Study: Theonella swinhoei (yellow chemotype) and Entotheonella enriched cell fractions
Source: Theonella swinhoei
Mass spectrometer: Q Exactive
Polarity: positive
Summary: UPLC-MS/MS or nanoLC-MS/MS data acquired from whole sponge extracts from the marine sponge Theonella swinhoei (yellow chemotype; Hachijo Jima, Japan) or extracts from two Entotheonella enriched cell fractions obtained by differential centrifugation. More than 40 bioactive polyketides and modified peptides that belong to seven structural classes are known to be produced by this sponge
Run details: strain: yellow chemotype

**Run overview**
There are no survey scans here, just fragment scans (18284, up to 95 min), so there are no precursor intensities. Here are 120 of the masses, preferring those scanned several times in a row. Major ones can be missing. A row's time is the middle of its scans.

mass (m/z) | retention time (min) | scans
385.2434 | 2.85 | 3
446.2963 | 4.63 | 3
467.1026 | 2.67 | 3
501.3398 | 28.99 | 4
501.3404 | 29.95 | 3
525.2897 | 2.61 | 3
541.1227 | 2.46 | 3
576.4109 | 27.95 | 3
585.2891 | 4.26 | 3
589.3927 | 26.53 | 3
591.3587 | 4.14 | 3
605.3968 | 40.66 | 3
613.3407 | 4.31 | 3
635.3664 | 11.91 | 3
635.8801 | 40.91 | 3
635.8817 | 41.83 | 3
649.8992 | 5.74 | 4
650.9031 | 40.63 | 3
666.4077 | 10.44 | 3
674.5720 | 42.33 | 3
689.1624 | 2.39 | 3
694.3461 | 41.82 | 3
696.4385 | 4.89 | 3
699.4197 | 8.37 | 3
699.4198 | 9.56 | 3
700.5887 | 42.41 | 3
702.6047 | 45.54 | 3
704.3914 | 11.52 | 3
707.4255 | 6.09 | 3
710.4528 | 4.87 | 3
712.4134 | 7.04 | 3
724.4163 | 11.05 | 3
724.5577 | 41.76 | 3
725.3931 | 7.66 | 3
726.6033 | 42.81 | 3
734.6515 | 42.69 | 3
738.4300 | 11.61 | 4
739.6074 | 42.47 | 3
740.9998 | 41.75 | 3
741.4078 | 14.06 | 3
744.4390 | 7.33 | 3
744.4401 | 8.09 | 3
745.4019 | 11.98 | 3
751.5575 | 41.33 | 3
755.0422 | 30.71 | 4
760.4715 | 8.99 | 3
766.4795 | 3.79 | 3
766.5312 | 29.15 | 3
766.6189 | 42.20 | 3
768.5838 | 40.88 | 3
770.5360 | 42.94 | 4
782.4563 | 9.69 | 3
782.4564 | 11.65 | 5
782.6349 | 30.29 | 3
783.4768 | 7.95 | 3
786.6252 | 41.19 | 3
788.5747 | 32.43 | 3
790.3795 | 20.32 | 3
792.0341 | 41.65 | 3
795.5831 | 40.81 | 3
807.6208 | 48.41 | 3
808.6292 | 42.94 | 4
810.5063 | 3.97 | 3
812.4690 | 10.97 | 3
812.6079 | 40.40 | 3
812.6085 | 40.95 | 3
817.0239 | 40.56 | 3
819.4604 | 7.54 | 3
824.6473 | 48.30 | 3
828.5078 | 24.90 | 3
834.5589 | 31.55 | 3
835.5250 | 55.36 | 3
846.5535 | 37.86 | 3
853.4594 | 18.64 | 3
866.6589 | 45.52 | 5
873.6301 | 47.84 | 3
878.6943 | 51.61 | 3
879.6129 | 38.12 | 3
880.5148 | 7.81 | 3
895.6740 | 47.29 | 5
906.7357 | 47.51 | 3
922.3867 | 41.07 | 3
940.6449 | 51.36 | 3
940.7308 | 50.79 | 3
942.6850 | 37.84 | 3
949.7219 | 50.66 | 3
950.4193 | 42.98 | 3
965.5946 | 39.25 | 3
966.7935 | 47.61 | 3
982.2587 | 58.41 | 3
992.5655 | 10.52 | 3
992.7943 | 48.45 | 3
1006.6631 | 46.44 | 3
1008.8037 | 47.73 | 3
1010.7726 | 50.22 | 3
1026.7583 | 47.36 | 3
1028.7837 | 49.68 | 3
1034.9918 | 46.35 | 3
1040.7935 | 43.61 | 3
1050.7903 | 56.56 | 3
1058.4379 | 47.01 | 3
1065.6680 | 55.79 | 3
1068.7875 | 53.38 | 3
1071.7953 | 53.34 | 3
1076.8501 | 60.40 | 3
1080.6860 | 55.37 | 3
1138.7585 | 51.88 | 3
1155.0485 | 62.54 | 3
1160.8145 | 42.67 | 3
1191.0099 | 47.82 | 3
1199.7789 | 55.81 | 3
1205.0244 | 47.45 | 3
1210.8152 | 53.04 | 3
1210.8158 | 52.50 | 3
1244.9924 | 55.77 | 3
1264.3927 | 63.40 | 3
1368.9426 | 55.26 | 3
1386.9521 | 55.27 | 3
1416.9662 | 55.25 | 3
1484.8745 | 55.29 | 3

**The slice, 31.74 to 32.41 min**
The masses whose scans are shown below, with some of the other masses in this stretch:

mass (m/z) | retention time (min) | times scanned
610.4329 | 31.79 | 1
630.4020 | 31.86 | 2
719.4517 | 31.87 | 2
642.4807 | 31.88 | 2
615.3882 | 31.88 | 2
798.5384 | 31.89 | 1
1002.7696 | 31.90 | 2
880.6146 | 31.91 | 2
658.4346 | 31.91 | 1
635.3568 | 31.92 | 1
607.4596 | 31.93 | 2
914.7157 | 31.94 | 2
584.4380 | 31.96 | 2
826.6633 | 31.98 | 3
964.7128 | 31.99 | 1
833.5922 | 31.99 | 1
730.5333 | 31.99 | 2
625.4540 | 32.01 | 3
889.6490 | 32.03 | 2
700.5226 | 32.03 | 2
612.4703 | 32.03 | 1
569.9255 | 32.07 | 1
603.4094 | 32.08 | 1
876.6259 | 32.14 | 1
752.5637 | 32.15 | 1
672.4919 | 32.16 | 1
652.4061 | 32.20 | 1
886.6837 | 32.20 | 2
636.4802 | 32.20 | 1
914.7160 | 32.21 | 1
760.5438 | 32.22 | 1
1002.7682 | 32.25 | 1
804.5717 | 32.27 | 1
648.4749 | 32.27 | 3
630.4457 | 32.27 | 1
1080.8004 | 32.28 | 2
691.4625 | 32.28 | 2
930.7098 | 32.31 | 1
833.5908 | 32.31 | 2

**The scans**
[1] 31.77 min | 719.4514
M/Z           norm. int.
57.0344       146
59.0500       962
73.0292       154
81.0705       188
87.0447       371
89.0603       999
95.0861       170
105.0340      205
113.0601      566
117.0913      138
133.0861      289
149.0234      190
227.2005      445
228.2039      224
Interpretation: Fragments with one fitting formula: 89.0603 C4H9O2+, 87.0447 C4H7O2+, 81.0705 C6H9+, 73.0292 C3H5O2+, 59.0500 C3H7O+. Often a marker: 89.0603 (polyethylene glycol unit); isomers are possible.

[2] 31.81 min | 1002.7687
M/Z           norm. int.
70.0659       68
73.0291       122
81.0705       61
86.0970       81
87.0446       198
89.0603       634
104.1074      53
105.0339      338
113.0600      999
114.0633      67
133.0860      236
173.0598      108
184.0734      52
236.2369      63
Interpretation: Fragments with one fitting formula: 89.0603 C4H9O2+, 87.0446 C4H7O2+, 86.0970 C5H12N+, 73.0291 C3H5O2+, 70.0659 C4H8N+. Often a marker: 89.0603 (polyethylene glycol unit); isomers are possible.

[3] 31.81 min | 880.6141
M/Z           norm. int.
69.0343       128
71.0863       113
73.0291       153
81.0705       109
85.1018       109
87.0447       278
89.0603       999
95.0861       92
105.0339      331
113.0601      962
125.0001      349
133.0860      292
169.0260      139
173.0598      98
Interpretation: Fragments with one fitting formula: 89.0603 C4H9O2+, 87.0447 C4H7O2+, 81.0705 C6H9+, 73.0291 C3H5O2+, 71.0863 C5H11+. Often a marker: 89.0603 (polyethylene glycol unit); isomers are possible.

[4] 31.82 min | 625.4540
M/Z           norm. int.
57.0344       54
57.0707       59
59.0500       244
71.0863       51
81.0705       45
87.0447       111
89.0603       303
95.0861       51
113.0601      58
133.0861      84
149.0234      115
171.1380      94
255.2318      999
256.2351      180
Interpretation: The ion is C32H65O11+. This ion alone may not settle the call.

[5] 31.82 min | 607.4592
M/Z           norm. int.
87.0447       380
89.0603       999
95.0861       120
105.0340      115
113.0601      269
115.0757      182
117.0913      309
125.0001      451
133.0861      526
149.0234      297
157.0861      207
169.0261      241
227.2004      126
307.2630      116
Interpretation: Fragments with one fitting formula: 89.0603 C4H9O2+, 87.0447 C4H7O2+. Often a marker: 89.0603 (polyethylene glycol unit); isomers are possible.

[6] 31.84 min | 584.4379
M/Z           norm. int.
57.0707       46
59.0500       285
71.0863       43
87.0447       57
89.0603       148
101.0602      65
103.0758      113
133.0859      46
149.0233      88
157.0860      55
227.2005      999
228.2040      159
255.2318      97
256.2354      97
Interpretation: Tentatively CCCCCCCCCCCC(=O)OCCOCCOCCOCCOCCOCCOCCOCCOC or a related isomer (C29H58O10, [M+NH4]+).

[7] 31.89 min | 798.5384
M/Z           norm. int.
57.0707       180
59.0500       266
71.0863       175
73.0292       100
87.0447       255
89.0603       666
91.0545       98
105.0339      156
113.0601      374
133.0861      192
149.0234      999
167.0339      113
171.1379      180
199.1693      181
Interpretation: Fragments with one fitting formula: 89.0603 C4H9O2+, 87.0447 C4H7O2+, 71.0863 C5H11+, 59.0500 C3H7O+, 57.0707 C4H9+. Often a marker: 89.0603 (polyethylene glycol unit); isomers are possible.

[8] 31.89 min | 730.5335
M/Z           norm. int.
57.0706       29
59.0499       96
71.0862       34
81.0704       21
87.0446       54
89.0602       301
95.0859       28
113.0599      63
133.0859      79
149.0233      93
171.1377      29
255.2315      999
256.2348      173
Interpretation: Likely formula C36H72O13 ([M+NH4]+, ion C36H76NO13+).
Ranked candidates for C36H72O13 [M+NH4]+:
CCCCCCCCCCCCCC(=O)OCCOCCOCCOCCOCCOCCOCCOCCOCCOCCOCCO (0.59)
none of these (0.41)

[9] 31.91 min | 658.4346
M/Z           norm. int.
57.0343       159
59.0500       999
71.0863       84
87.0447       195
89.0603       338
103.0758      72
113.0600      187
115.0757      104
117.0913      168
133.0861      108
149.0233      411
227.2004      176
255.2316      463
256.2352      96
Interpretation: Fragments with one fitting formula: 89.0603 C4H9O2+, 87.0447 C4H7O2+, 71.0863 C5H11+, 59.0500 C3H7O+, 57.0343 C3H5O+. Often a marker: 89.0603 (polyethylene glycol unit); isomers are possible. Tentative formulas, best first: C38H60NO8+, score 0.08.

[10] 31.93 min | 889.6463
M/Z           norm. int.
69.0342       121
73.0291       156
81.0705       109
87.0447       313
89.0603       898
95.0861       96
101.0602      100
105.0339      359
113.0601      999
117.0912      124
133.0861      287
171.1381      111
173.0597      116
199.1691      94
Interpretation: Fragments with one fitting formula: 89.0603 C4H9O2+, 87.0447 C4H7O2+, 81.0705 C6H9+, 73.0291 C3H5O2+. Often a marker: 89.0603 (polyethylene glycol unit); isomers are possible.

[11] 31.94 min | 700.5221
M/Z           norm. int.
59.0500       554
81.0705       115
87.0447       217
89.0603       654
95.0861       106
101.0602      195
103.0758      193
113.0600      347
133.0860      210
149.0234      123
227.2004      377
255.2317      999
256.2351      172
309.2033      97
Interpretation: Tentative composition C35H74NO12+.
Ranked candidates for C35H70O12 [M+NH4]+:
CCCCCCCCCCCCCC(=O)OCCOCCOCCOCCOCCOCCOCCOCCOCCOCCOC (0.33)
none of these (0.67)

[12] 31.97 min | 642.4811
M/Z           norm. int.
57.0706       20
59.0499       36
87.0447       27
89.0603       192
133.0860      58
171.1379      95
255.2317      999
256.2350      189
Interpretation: Tentatively CCCCCCCCCCCCCC(=O)OCCOCCOCCOCCOCCOCCOCCOCCOCCO or a related isomer (C32H64O11, [M+NH4]+).

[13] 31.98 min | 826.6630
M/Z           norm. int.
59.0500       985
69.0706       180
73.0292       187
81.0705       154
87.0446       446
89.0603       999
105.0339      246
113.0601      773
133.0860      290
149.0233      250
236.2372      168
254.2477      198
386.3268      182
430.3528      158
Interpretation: Fragments with one fitting formula: 89.0603 C4H9O2+, 87.0446 C4H7O2+, 73.0292 C3H5O2+, 69.0706 C5H9+, 59.0500 C3H7O+. Often a marker: 89.0603 (polyethylene glycol unit); isomers are possible.

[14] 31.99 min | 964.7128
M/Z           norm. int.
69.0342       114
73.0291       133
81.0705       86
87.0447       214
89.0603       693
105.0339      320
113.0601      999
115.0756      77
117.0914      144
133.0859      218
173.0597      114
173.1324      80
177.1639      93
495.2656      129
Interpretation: Fragments with one fitting formula: 89.0603 C4H9O2+, 87.0447 C4H7O2+, 81.0705 C6H9+, 73.0291 C3H5O2+. Often a marker: 89.0603 (polyethylene glycol unit); isomers are possible.

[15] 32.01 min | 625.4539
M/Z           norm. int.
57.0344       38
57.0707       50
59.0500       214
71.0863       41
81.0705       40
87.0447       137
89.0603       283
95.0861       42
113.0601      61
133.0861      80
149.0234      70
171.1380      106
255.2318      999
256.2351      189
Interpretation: The ion is C32H65O11+. This ion alone may not settle the call.

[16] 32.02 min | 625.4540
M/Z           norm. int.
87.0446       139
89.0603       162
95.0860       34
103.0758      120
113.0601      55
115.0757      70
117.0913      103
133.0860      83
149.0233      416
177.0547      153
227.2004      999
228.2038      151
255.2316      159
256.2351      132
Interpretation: The ion is C32H65O11+. This ion alone may not settle the call.

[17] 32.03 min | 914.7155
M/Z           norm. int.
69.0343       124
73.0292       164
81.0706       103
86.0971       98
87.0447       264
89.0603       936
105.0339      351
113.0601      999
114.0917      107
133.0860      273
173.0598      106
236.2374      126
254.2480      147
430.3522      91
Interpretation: Fragments with one fitting formula: 89.0603 C4H9O2+, 87.0447 C4H7O2+, 86.0971 C5H12N+, 81.0706 C6H9+, 73.0292 C3H5O2+. Often a marker: 89.0603 (polyethylene glycol unit); isomers are possible.

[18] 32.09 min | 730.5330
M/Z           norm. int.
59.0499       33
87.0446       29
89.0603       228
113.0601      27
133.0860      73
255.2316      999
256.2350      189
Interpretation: Assigned ions: 255.2316 C16H31O2+, 89.0603 C4H9O2+. Likely formula C36H72O13 ([M+NH4]+, ion C36H76NO13+).
Ranked candidates for C36H72O13 [M+NH4]+:
CCCCCCCCCCCCCC(=O)OCCOCCOCCOCCOCCOCCOCCOCCOCCOCCOCCO (0.60)
none of these (0.40)

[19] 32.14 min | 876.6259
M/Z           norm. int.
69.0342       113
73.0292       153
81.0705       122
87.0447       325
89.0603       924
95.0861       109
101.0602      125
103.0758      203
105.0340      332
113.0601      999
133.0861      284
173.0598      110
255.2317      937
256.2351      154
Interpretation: Fragments with one fitting formula: 89.0603 C4H9O2+, 87.0447 C4H7O2+, 81.0705 C6H9+, 73.0292 C3H5O2+. Often a marker: 89.0603 (polyethylene glycol unit); isomers are possible.

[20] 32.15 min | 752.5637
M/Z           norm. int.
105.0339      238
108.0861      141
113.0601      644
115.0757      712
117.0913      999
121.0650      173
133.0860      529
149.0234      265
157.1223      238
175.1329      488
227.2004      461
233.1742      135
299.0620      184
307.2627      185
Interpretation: Tentative formulas, best first: C43H78NO9+, score 0.22.

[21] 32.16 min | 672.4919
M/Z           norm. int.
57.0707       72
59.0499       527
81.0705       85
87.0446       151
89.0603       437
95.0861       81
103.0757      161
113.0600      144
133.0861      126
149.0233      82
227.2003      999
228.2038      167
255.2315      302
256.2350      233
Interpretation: Fragments: 227.2003 C14H27O2+, 89.0603 C4H9O2+, 59.0499 C3H7O+. Tentatively CCCCCCCCCCCC(=O)OCCOCCOCCOCCOCCOCCOCCOCCOCCOCCOC or a related isomer (C33H66O12, [M+NH4]+).
Ranked candidates for C33H66O12 [M+NH4]+:
CCCCCCCCCCCC(=O)OCCOCCOCCOCCOCCOCCOCCOCCOCCOCCOC (0.41)
none of these (0.59)

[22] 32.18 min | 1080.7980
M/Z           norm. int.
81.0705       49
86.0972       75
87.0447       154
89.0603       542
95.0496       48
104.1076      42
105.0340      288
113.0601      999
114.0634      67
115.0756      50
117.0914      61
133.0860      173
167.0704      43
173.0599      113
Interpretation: Tentative composition C54H114NO19+. The call may need more than this one scan.
Ranked candidates for C54H110O19 [M+NH4]+:
CCCCCCCCCCCCCCCCCCOCCOCCOCCOCCOCCOCCOCCOCCOCCOCCOCCOCCOCCOCCOCCOCCOCCOCCO (0.20)
none of these (0.80)

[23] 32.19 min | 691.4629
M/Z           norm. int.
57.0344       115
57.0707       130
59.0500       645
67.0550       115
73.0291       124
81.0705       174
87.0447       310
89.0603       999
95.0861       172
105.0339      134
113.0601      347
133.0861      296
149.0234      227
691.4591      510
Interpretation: Fragments with one fitting formula: 89.0603 C4H9O2+, 87.0447 C4H7O2+, 81.0705 C6H9+, 59.0500 C3H7O+, 57.0707 C4H9+. Often a marker: 89.0603 (polyethylene glycol unit); isomers are possible. Tentative formulas, best first: C36H67O12+, score 0.14.

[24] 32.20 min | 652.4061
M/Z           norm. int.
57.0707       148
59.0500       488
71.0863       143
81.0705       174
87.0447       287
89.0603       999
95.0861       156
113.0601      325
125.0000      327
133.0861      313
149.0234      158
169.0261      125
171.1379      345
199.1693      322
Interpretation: Tentative composition C35H58NO10+. The call may need more than this one scan.

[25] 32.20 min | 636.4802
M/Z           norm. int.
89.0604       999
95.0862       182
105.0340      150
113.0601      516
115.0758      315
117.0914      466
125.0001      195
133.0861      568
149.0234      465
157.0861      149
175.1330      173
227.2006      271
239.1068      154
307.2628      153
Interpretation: Fragments with one fitting formula: 89.0604 C4H9O2+. Often a marker: 89.0604 (polyethylene glycol unit); isomers are possible.

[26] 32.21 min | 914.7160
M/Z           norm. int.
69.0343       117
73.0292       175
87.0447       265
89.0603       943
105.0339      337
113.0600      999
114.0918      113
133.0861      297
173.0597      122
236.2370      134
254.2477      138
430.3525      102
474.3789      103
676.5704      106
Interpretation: Fragments with one fitting formula: 89.0603 C4H9O2+, 87.0447 C4H7O2+, 73.0292 C3H5O2+. Often a marker: 89.0603 (polyethylene glycol unit); isomers are possible.

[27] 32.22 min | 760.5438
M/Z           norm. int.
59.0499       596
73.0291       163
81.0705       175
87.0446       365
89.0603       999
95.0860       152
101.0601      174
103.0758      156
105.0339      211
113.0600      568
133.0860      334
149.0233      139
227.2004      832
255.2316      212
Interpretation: Tentatively CCCCCCCCCCCC(=O)OCCOCCOCCOCCOCCOCCOCCOCCOCCOCCOCCOCCOC or a related isomer (C37H74O14, [M+NH4]+).
Ranked candidates for C37H74O14 [M+NH4]+:
CCCCCCCCCCCC(=O)OCCOCCOCCOCCOCCOCCOCCOCCOCCOCCOCCOCCOC (0.33)
none of these (0.67)

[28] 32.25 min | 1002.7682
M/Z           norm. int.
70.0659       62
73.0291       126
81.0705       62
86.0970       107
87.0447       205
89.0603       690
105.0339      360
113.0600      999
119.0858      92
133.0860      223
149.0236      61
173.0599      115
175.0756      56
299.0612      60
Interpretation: Fragments with one fitting formula: 89.0603 C4H9O2+, 87.0447 C4H7O2+, 86.0970 C5H12N+, 81.0705 C6H9+, 73.0291 C3H5O2+. Often a marker: 89.0603 (polyethylene glycol unit); isomers are possible.

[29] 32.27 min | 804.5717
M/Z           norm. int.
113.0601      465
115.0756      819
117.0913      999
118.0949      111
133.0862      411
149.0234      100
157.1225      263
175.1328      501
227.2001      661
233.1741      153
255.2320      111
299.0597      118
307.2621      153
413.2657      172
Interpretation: Tentative composition C43H83NO10P+. The call may need more than this one scan.

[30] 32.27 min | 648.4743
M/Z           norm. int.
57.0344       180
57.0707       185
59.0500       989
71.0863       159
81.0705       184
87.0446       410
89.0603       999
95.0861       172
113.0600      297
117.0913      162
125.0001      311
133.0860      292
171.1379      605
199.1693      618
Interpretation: Fragments with one fitting formula: 89.0603 C4H9O2+, 87.0446 C4H7O2+, 81.0705 C6H9+, 59.0500 C3H7O+, 57.0707 C4H9+. Often a marker: 89.0603 (polyethylene glycol unit); isomers are possible.

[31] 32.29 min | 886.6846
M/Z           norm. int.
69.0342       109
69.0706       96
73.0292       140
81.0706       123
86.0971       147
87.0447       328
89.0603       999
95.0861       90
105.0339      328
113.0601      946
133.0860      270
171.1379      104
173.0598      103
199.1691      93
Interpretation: Fragments with one fitting formula: 89.0603 C4H9O2+, 87.0447 C4H7O2+, 86.0971 C5H12N+, 81.0706 C6H9+, 73.0292 C3H5O2+. Often a marker: 89.0603 (polyethylene glycol unit); isomers are possible.

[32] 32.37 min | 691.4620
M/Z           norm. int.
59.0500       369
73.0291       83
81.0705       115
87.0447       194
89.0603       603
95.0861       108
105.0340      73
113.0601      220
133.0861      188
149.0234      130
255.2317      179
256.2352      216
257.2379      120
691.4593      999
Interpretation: Tentatively CCCCCCCCCCCCCC(=O)OCCOCCOCCOCCOCCOCCOCCOCCOCCOCCO or a related isomer (C34H68O12, [M+Na]+). This ion alone may not settle the call.

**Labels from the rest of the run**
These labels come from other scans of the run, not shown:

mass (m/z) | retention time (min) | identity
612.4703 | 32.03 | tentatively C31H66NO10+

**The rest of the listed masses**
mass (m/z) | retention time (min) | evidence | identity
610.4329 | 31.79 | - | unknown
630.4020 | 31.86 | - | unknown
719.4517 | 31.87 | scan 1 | unknown
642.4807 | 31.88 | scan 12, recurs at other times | tentatively CCCCCCCCCCCCCC(=O)OCCOCCOCCOCCOCCOCCOCCOCCOCCO or an isomer, C32H64O11 [M+NH4]+, usually a lab contaminant (perhaps background, or a peak's tail)
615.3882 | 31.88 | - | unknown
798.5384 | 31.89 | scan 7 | unknown
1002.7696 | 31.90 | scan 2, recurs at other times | unknown (perhaps background, or a peak's tail)
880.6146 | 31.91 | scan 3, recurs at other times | unknown (perhaps background, or a peak's tail)
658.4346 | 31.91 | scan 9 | unknown
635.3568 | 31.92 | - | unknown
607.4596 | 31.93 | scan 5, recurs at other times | unknown (perhaps background, or a peak's tail)
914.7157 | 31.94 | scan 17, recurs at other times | unknown (perhaps background, or a peak's tail)
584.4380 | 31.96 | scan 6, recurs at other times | tentatively CCCCCCCCCCCC(=O)OCCOCCOCCOCCOCCOCCOCCOCCOC or an isomer, C29H58O10 [M+NH4]+, usually a lab contaminant (perhaps background, or a peak's tail)
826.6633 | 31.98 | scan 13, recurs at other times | unknown (perhaps background, or a peak's tail)
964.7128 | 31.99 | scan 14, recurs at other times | unknown (perhaps background, or a peak's tail)
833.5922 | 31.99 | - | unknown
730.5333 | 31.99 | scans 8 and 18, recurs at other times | probably C36H72O13 [M+NH4]+ (perhaps background, or a peak's tail)
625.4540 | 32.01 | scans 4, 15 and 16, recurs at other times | probably C32H65O11+ (perhaps background, or a peak's tail)
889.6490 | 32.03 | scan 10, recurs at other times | unknown (perhaps background, or a peak's tail)
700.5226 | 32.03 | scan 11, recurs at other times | tentatively C35H74NO12+ (perhaps background, or a peak's tail)
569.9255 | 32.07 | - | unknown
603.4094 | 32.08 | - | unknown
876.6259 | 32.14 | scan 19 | unknown
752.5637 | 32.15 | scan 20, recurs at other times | unknown (perhaps background, or a peak's tail)
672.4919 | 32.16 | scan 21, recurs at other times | tentatively CCCCCCCCCCCC(=O)OCCOCCOCCOCCOCCOCCOCCOCCOCCOCCOC or an isomer, C33H66O12 [M+NH4]+, usually a lab contaminant (perhaps background, or a peak's tail)
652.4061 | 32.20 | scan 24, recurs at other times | tentatively C35H58NO10+ (perhaps background, or a peak's tail)
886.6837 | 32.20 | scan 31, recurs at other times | unknown (perhaps background, or a peak's tail)
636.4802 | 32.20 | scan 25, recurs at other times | unknown (perhaps background, or a peak's tail)
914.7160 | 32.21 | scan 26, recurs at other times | unknown (perhaps background, or a peak's tail)
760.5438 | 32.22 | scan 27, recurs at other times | tentatively CCCCCCCCCCCC(=O)OCCOCCOCCOCCOCCOCCOCCOCCOCCOCCOCCOCCOC or an isomer, C37H74O14 [M+NH4]+, usually a lab contaminant (perhaps background, or a peak's tail)
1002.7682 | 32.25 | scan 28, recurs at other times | unknown (perhaps background, or a peak's tail)
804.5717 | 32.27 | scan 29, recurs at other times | tentatively C43H83NO10P+ (perhaps background, or a peak's tail)
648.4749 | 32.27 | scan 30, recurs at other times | unknown (perhaps background, or a peak's tail)
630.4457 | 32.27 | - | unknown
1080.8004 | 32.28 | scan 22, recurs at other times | tentatively C54H114NO19+ (perhaps background, or a peak's tail)
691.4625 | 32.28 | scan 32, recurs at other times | tentatively CCCCCCCCCCCCCC(=O)OCCOCCOCCOCCOCCOCCOCCOCCOCCOCCO or an isomer, C34H68O12 [M+Na]+, usually a lab contaminant (perhaps background, or a peak's tail)
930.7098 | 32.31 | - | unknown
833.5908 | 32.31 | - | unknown